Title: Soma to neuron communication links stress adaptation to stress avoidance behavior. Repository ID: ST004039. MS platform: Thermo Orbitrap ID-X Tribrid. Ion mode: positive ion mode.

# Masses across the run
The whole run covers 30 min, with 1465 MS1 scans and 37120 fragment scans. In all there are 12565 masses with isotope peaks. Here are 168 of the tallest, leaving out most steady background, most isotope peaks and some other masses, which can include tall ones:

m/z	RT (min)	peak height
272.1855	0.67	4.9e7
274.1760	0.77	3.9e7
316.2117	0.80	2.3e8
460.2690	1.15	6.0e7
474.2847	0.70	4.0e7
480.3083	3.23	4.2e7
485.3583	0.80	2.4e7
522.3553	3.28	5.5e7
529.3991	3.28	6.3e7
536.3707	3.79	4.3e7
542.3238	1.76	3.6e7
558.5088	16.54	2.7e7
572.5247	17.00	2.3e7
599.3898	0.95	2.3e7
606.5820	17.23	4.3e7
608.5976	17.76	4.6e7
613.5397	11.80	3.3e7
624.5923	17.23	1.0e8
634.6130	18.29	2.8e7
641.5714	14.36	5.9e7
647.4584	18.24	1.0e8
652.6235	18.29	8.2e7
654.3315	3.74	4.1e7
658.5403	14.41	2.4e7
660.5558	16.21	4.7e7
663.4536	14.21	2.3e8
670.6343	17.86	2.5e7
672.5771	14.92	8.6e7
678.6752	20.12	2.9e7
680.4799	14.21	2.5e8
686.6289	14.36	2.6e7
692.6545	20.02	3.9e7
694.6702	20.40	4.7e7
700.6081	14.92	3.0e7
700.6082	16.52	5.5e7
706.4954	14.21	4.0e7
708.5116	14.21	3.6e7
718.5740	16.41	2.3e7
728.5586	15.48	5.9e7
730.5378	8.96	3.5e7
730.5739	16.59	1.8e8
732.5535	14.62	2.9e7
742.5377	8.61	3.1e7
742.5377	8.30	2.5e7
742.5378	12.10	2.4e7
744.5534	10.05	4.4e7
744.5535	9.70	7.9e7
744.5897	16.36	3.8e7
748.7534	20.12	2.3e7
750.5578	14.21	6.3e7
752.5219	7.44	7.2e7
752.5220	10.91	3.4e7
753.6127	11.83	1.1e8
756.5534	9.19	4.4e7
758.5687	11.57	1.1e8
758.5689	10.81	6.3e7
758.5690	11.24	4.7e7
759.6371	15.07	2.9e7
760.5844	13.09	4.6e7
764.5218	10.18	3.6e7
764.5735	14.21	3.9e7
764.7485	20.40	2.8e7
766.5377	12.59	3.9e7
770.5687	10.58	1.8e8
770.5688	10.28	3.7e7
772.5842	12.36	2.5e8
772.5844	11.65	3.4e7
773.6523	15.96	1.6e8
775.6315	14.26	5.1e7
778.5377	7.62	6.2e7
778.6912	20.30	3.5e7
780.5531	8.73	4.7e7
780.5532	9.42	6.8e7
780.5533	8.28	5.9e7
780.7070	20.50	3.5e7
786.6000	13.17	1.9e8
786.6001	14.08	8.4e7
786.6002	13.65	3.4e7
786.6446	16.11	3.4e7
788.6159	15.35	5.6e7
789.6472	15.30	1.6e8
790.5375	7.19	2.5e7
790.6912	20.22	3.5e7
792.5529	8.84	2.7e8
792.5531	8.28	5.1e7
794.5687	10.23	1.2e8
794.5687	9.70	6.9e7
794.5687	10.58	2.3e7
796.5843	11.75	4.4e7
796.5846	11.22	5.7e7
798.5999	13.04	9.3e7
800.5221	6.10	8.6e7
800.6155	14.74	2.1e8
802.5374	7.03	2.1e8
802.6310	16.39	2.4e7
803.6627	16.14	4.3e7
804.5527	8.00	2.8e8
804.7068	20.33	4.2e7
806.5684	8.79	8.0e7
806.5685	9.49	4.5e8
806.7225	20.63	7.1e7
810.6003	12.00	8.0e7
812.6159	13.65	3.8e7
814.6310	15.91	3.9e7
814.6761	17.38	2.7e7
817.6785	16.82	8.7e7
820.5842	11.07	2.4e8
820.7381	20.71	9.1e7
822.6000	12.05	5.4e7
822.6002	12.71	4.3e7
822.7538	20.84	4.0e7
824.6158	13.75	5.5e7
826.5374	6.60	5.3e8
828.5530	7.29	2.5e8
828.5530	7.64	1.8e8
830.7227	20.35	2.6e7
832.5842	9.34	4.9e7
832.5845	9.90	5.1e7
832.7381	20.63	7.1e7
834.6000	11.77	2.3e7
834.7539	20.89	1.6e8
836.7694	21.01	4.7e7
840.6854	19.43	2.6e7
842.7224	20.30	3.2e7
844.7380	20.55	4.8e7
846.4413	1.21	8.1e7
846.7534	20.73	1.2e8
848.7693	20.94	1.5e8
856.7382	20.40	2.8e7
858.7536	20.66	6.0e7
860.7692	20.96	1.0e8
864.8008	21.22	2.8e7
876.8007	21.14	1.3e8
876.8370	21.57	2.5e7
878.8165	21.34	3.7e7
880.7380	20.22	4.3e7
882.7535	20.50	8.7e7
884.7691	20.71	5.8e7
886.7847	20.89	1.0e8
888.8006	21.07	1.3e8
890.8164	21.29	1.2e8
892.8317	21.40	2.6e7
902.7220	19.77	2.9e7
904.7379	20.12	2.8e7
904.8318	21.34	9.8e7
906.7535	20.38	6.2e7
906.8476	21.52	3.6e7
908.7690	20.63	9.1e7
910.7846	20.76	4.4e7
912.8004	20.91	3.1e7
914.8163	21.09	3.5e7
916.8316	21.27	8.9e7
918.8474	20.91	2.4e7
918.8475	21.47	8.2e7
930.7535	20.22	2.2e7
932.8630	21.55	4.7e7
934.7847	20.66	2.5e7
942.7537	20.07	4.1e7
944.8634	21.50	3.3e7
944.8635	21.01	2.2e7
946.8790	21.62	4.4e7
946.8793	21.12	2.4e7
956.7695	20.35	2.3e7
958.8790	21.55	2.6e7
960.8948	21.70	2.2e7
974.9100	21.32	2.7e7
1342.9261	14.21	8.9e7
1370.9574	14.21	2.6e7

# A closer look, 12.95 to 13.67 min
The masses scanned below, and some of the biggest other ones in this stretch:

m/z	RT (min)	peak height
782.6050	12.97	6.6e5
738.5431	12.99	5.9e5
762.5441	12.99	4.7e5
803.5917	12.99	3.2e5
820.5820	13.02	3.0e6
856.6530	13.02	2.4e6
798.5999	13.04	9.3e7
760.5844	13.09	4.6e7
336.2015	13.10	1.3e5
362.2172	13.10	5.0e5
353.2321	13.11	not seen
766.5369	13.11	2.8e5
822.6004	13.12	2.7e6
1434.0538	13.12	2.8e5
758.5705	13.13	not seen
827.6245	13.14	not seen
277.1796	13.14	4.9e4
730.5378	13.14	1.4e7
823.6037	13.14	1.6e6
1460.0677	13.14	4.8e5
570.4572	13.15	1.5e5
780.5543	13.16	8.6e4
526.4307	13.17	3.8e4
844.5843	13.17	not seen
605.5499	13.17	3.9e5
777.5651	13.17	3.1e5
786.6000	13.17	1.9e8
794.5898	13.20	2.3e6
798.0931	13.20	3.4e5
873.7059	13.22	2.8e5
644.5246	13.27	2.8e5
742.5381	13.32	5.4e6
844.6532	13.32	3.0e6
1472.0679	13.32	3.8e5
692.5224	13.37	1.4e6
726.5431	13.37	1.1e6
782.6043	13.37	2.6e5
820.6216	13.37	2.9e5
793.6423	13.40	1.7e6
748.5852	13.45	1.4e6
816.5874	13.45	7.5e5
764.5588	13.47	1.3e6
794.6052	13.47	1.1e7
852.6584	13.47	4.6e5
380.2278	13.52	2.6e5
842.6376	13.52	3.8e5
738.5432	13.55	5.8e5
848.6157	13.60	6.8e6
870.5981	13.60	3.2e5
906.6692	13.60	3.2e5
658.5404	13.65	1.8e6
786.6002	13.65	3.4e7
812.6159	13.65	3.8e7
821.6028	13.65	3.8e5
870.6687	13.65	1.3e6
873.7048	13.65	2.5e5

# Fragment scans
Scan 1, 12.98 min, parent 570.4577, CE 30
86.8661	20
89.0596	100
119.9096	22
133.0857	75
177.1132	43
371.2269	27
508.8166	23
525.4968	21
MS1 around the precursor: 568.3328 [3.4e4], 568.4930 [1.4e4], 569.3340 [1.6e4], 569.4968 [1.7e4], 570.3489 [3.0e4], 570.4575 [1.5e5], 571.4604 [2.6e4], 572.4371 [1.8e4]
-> Ion C29H64NO9+, likely [M+NH4]+ of C29H60O9; structure open. This scan alone may not settle the call. Confidence 0.86.
Ranked candidates for C29H60O9 [M+NH4]+: CCCCCCCCCCCCCOCCOCCOCCOCCOCCOCCOCCOCCO: 0.29 | CC(C)CCCCCCCCCCOCCOCCOCCOCCOCCOCCOCCOCCO: 0.04 | CCCCCCCCCCCCOCC(C)OCCOCCOCCOCCOCCOCCOCCO: 0.03 | none of these: 0.64
Fragment ions: m/z 371.2269 C16H35O9+ loss of C13H29N | m/z 133.0857 C6H13O3+ | m/z 89.0596 C4H9O2+

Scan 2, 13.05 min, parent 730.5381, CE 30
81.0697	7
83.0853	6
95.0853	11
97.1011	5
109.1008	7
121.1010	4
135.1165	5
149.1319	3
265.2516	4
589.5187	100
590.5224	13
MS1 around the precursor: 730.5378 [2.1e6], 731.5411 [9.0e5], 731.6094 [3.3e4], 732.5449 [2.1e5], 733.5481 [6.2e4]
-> Level 3: PE 35:2 | C40H76NO8P | [M+H]+.
Fragment ions: m/z 589.5187 C38H69O4+ loss of C2H8NO4P | m/z 265.2516 C18H33O+ | m/z 135.1165 C10H15+ | m/z 121.1010 C9H13+ | m/z 109.1008 C8H13+ | m/z 97.1011 C7H13+ | m/z 95.0853 C7H11+ | m/z 83.0853 C6H11+ | m/z 81.0697 C6H9+

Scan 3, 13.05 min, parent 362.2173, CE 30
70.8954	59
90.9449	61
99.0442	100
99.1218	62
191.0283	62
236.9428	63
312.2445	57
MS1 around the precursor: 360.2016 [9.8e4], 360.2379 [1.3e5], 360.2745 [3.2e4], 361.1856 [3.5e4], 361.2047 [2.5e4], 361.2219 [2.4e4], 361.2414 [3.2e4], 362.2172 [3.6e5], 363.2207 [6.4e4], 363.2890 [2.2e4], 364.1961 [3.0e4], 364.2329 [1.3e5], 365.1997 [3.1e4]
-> Ion formula probably C17H32NO7+. This scan alone may not settle the call. Much of the strong signal is not assigned to this ion.

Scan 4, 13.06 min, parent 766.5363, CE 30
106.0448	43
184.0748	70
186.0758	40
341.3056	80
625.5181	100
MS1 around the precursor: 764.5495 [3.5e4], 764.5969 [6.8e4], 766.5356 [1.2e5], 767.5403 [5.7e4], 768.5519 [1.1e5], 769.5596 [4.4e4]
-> Ion formula probably C43H77NO8P+. Confidence 0.79.
Fragment ions: m/z 625.5181 C41H69O4+ loss of C2H8NO4P | m/z 186.0758 C8H12NO4+ | m/z 184.0748 C12H10NO+

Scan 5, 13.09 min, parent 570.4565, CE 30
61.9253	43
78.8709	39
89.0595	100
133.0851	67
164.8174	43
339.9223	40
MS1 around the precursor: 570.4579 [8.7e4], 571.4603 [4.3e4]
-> Ion C29H64NO9+, likely [M+NH4]+ of C29H60O9; structure open. This scan alone may not settle the call. Confidence 0.86.
Ranked candidates for C29H60O9 [M+NH4]+: CCCCCCCCCCCCCOCCOCCOCCOCCOCCOCCOCCOCCO: 0.29 | CC(C)CCCCCCCCCCOCCOCCOCCOCCOCCOCCOCCOCCO: 0.04 | CCCCCCCCCCCCOCC(C)OCCOCCOCCOCCOCCOCCOCCO: 0.03 | none of these: 0.64
Fragment ions: m/z 133.0851 C6H13O3+ | m/z 89.0595 C4H9O2+

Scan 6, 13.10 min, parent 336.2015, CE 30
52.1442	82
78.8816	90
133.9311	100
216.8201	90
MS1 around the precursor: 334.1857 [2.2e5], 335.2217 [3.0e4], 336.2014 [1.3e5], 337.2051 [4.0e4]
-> Ion formula probably C15H30NO7+. Another ion of the same compound would help confirm this. Much of the strong signal is not assigned to this ion.

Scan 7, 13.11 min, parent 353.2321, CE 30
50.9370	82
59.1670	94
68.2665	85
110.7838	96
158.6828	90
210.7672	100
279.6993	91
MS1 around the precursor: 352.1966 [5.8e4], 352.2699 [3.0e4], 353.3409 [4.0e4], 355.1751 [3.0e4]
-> Ion formula probably C20H33O5+. Much of the strong signal is not assigned to this ion.

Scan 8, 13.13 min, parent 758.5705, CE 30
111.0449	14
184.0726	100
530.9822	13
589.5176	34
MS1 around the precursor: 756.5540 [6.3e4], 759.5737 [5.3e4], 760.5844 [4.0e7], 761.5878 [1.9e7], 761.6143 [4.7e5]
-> Ion formula probably C42H81NO8P+. Confidence 0.60.
Fragment ions: m/z 589.5176 C38H69O4+ loss of C4H12NO4P | m/z 184.0726 C5H15NO4P+

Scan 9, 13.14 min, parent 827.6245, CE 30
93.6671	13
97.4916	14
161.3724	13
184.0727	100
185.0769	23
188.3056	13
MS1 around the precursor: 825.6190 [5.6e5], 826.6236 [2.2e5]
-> Ion formula probably C46H88N2O8P+. Confidence 0.52.
Fragment ions: m/z 184.0727 C5H15NO4P+

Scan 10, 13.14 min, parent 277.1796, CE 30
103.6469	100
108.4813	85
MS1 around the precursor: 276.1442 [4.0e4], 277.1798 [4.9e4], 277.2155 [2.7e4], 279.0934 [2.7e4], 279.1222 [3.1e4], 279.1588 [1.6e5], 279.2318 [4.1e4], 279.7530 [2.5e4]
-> Ion formula probably C17H25O3+. Another ion of the same compound would help confirm this. Much of the strong signal is not assigned to this ion.

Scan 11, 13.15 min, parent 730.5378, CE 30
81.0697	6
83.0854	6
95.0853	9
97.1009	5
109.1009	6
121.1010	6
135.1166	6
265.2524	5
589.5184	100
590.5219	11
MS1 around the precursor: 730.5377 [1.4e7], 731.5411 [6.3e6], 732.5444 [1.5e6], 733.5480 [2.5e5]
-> PE 35:2, C40H76NO8P, [M+H]+; phosphatidylethanolamine by its class-specific fragments.
Fragment ions: m/z 589.5184 C38H69O4+ loss of C2H8NO4P | m/z 265.2524 C18H33O+ | m/z 135.1166 C10H15+ | m/z 121.1010 C9H13+ | m/z 109.1009 C8H13+ | m/z 97.1009 C7H13+ | m/z 95.0853 C7H11+ | m/z 83.0854 C6H11+ | m/z 81.0697 C6H9+

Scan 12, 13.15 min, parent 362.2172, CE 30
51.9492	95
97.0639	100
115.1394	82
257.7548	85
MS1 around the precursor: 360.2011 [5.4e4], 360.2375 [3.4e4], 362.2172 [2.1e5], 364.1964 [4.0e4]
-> Ion formula probably C17H32NO7+. Much of the strong signal is not assigned to this ion.

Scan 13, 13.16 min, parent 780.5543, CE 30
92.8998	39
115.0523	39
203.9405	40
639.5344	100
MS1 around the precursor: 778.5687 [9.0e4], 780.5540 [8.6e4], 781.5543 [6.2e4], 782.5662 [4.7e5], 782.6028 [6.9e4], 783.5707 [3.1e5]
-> Ion formula probably C44H79NO8P+.

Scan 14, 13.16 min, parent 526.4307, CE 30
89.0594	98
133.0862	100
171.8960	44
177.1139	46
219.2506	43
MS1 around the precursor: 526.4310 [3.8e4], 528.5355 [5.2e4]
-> Ion formula probably C27H60NO8+. This scan alone may not settle the call. Confidence 0.70.

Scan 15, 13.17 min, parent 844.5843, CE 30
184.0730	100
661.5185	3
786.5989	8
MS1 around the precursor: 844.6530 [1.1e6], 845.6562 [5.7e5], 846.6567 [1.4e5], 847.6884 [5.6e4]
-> Precursor ion composition C49H83NO8P+; no structure assigned.
Fragment ions: m/z 184.0730 C5H15NO4P+

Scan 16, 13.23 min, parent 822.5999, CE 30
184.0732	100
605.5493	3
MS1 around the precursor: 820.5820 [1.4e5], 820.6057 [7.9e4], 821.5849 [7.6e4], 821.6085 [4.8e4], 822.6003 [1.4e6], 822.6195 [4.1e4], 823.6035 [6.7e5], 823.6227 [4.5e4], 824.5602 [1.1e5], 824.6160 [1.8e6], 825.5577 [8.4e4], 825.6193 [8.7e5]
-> Composition C47H85NO8P+; not identified further. Confidence 0.99. Class: Glycerophospholipids.
Fragment ions: m/z 184.0732 C5H15NO4P+

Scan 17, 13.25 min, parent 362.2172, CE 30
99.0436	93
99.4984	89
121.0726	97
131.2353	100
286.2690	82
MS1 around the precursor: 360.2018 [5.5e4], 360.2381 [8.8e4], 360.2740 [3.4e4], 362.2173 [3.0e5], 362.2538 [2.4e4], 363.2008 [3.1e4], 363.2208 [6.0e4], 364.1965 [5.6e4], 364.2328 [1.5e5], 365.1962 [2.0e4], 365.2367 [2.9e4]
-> Composition C17H32NO7+; not identified further. This scan alone may not settle the call. Much of the strong signal is not assigned to this ion.

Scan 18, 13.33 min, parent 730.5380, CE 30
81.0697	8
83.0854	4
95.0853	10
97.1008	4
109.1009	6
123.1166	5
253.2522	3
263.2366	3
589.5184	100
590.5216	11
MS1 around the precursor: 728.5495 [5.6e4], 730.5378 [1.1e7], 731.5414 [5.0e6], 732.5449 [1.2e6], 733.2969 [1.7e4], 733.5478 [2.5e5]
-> phosphatidylethanolamine; PE 35:2; C40H76NO8P; [M+H]+.
Fragment ions: m/z 589.5184 C38H69O4+ loss of C2H8NO4P | m/z 123.1166 C9H15+ | m/z 109.1009 C8H13+ | m/z 95.0853 C7H11+ | m/z 81.0697 C6H9+

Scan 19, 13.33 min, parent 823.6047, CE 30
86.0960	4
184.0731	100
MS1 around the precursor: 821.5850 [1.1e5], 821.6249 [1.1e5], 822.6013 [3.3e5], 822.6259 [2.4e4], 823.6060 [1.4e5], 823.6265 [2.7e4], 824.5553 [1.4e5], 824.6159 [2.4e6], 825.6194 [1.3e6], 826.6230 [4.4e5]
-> Ion formula probably C47H85NO8P+.

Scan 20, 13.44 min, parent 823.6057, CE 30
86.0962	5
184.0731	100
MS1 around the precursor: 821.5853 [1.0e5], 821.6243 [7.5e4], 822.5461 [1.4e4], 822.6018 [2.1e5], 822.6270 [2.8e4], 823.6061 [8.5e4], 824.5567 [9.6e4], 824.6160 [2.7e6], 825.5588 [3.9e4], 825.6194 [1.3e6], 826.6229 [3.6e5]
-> Ion formula probably C47H85NO8P+.

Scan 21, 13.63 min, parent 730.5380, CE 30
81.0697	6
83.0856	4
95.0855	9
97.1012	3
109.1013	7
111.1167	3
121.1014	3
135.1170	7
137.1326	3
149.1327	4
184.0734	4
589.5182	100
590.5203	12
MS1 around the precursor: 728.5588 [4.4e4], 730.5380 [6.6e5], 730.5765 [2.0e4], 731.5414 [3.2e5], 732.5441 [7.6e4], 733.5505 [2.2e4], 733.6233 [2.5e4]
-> Level 3: PE 35:2 | C40H76NO8P | [M+H]+.
Fragment ions: m/z 589.5182 C38H69O4+ loss of C2H8NO4P | m/z 149.1327 C11H17+ | m/z 135.1170 C10H15+ | m/z 109.1013 C8H13+ | m/z 95.0855 C7H11+ | m/z 83.0856 C6H11+ | m/z 81.0697 C6H9+

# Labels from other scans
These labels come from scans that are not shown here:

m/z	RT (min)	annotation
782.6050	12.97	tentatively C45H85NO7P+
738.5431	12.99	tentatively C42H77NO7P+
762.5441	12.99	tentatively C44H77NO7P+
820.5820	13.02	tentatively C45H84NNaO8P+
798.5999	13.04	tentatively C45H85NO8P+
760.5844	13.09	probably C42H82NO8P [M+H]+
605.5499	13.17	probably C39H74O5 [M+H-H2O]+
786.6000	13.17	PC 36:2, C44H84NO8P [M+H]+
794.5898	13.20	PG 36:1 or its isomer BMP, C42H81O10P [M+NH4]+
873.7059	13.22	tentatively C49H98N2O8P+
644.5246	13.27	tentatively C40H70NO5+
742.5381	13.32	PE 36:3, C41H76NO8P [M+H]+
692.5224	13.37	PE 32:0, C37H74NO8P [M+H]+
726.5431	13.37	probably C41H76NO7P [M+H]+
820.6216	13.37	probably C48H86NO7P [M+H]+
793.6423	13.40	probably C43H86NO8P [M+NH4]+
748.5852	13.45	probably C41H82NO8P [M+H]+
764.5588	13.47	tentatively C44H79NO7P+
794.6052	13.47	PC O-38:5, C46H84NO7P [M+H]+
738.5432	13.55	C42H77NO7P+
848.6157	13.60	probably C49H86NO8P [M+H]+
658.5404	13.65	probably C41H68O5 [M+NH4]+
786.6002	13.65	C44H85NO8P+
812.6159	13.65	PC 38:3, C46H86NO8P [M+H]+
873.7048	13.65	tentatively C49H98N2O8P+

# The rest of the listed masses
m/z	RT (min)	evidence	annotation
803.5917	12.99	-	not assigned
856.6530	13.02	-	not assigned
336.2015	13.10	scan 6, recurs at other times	tentatively C15H30NO7+ (the spectrum may be mixed) (perhaps background, or a peak's tail)
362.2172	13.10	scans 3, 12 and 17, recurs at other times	tentatively C17H32NO7+ (the spectrum may be mixed) (perhaps background, or a peak's tail)
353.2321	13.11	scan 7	tentatively C20H33O5+ (the spectrum may be mixed) (not in the survey scan, so doubtful)
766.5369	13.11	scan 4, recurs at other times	tentatively C43H77NO8P+ (perhaps background, or a peak's tail)
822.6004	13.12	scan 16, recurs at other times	C47H85NO8P+ (perhaps background, or a peak's tail)
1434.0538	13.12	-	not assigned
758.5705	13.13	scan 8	tentatively C42H81NO8P+ (not in the survey scan, so doubtful)
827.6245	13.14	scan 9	tentatively C46H88N2O8P+ (not in the survey scan, so doubtful)
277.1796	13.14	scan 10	tentatively C17H25O3+ (the spectrum may be mixed)
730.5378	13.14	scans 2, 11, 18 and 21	PE 35:2, C40H76NO8P [M+H]+
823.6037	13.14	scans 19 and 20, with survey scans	probably an isotope peak of 822.6004
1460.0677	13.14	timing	probably [2M+H]+ of the molecule that gives 730.5378 (PE 35:2)
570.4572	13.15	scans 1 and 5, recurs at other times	probably C29H60O9 [M+NH4]+ (perhaps background, or a peak's tail)
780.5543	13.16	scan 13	tentatively C44H79NO8P+
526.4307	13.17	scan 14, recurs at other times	tentatively C27H60NO8+ (perhaps background, or a peak's tail)
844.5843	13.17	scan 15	C49H83NO8P+ (not in the survey scan, so doubtful)
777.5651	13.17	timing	probably [M+H]+ of the molecule that gives 794.5898 (PG 36:1 or its isomer BMP)
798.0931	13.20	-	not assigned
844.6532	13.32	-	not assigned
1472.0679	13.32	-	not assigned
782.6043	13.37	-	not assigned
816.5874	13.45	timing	probably [M+Na]+ of the molecule that gives 794.6052 (PC O-38:5)
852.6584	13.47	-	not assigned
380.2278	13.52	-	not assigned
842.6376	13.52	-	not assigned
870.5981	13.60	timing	probably [M+Na]+ of the molecule that gives 848.6157 (C49H86NO8P)
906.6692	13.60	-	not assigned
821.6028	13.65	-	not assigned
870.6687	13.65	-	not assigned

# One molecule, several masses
- At 13.14 min, 2 masses probably come from one molecule, PE 35:2 (C40H76NO8P): 730.5378 [M+H]+ and 1460.0677 [2M+H]+.
- At 13.20 min, 2 masses probably come from one molecule, PG 36:1 or its isomer BMP (C42H81O10P): 794.5898 [M+NH4]+ and 777.5651 [M+H]+.
- At 13.47 min, 2 masses probably come from one molecule, PC O-38:5 (C46H84NO7P): 794.6052 [M+H]+ and 816.5874 [M+Na]+.
- At 13.60 min, 2 masses probably come from one molecule, C49H86NO8P: 848.6157 [M+H]+ and 870.5981 [M+Na]+.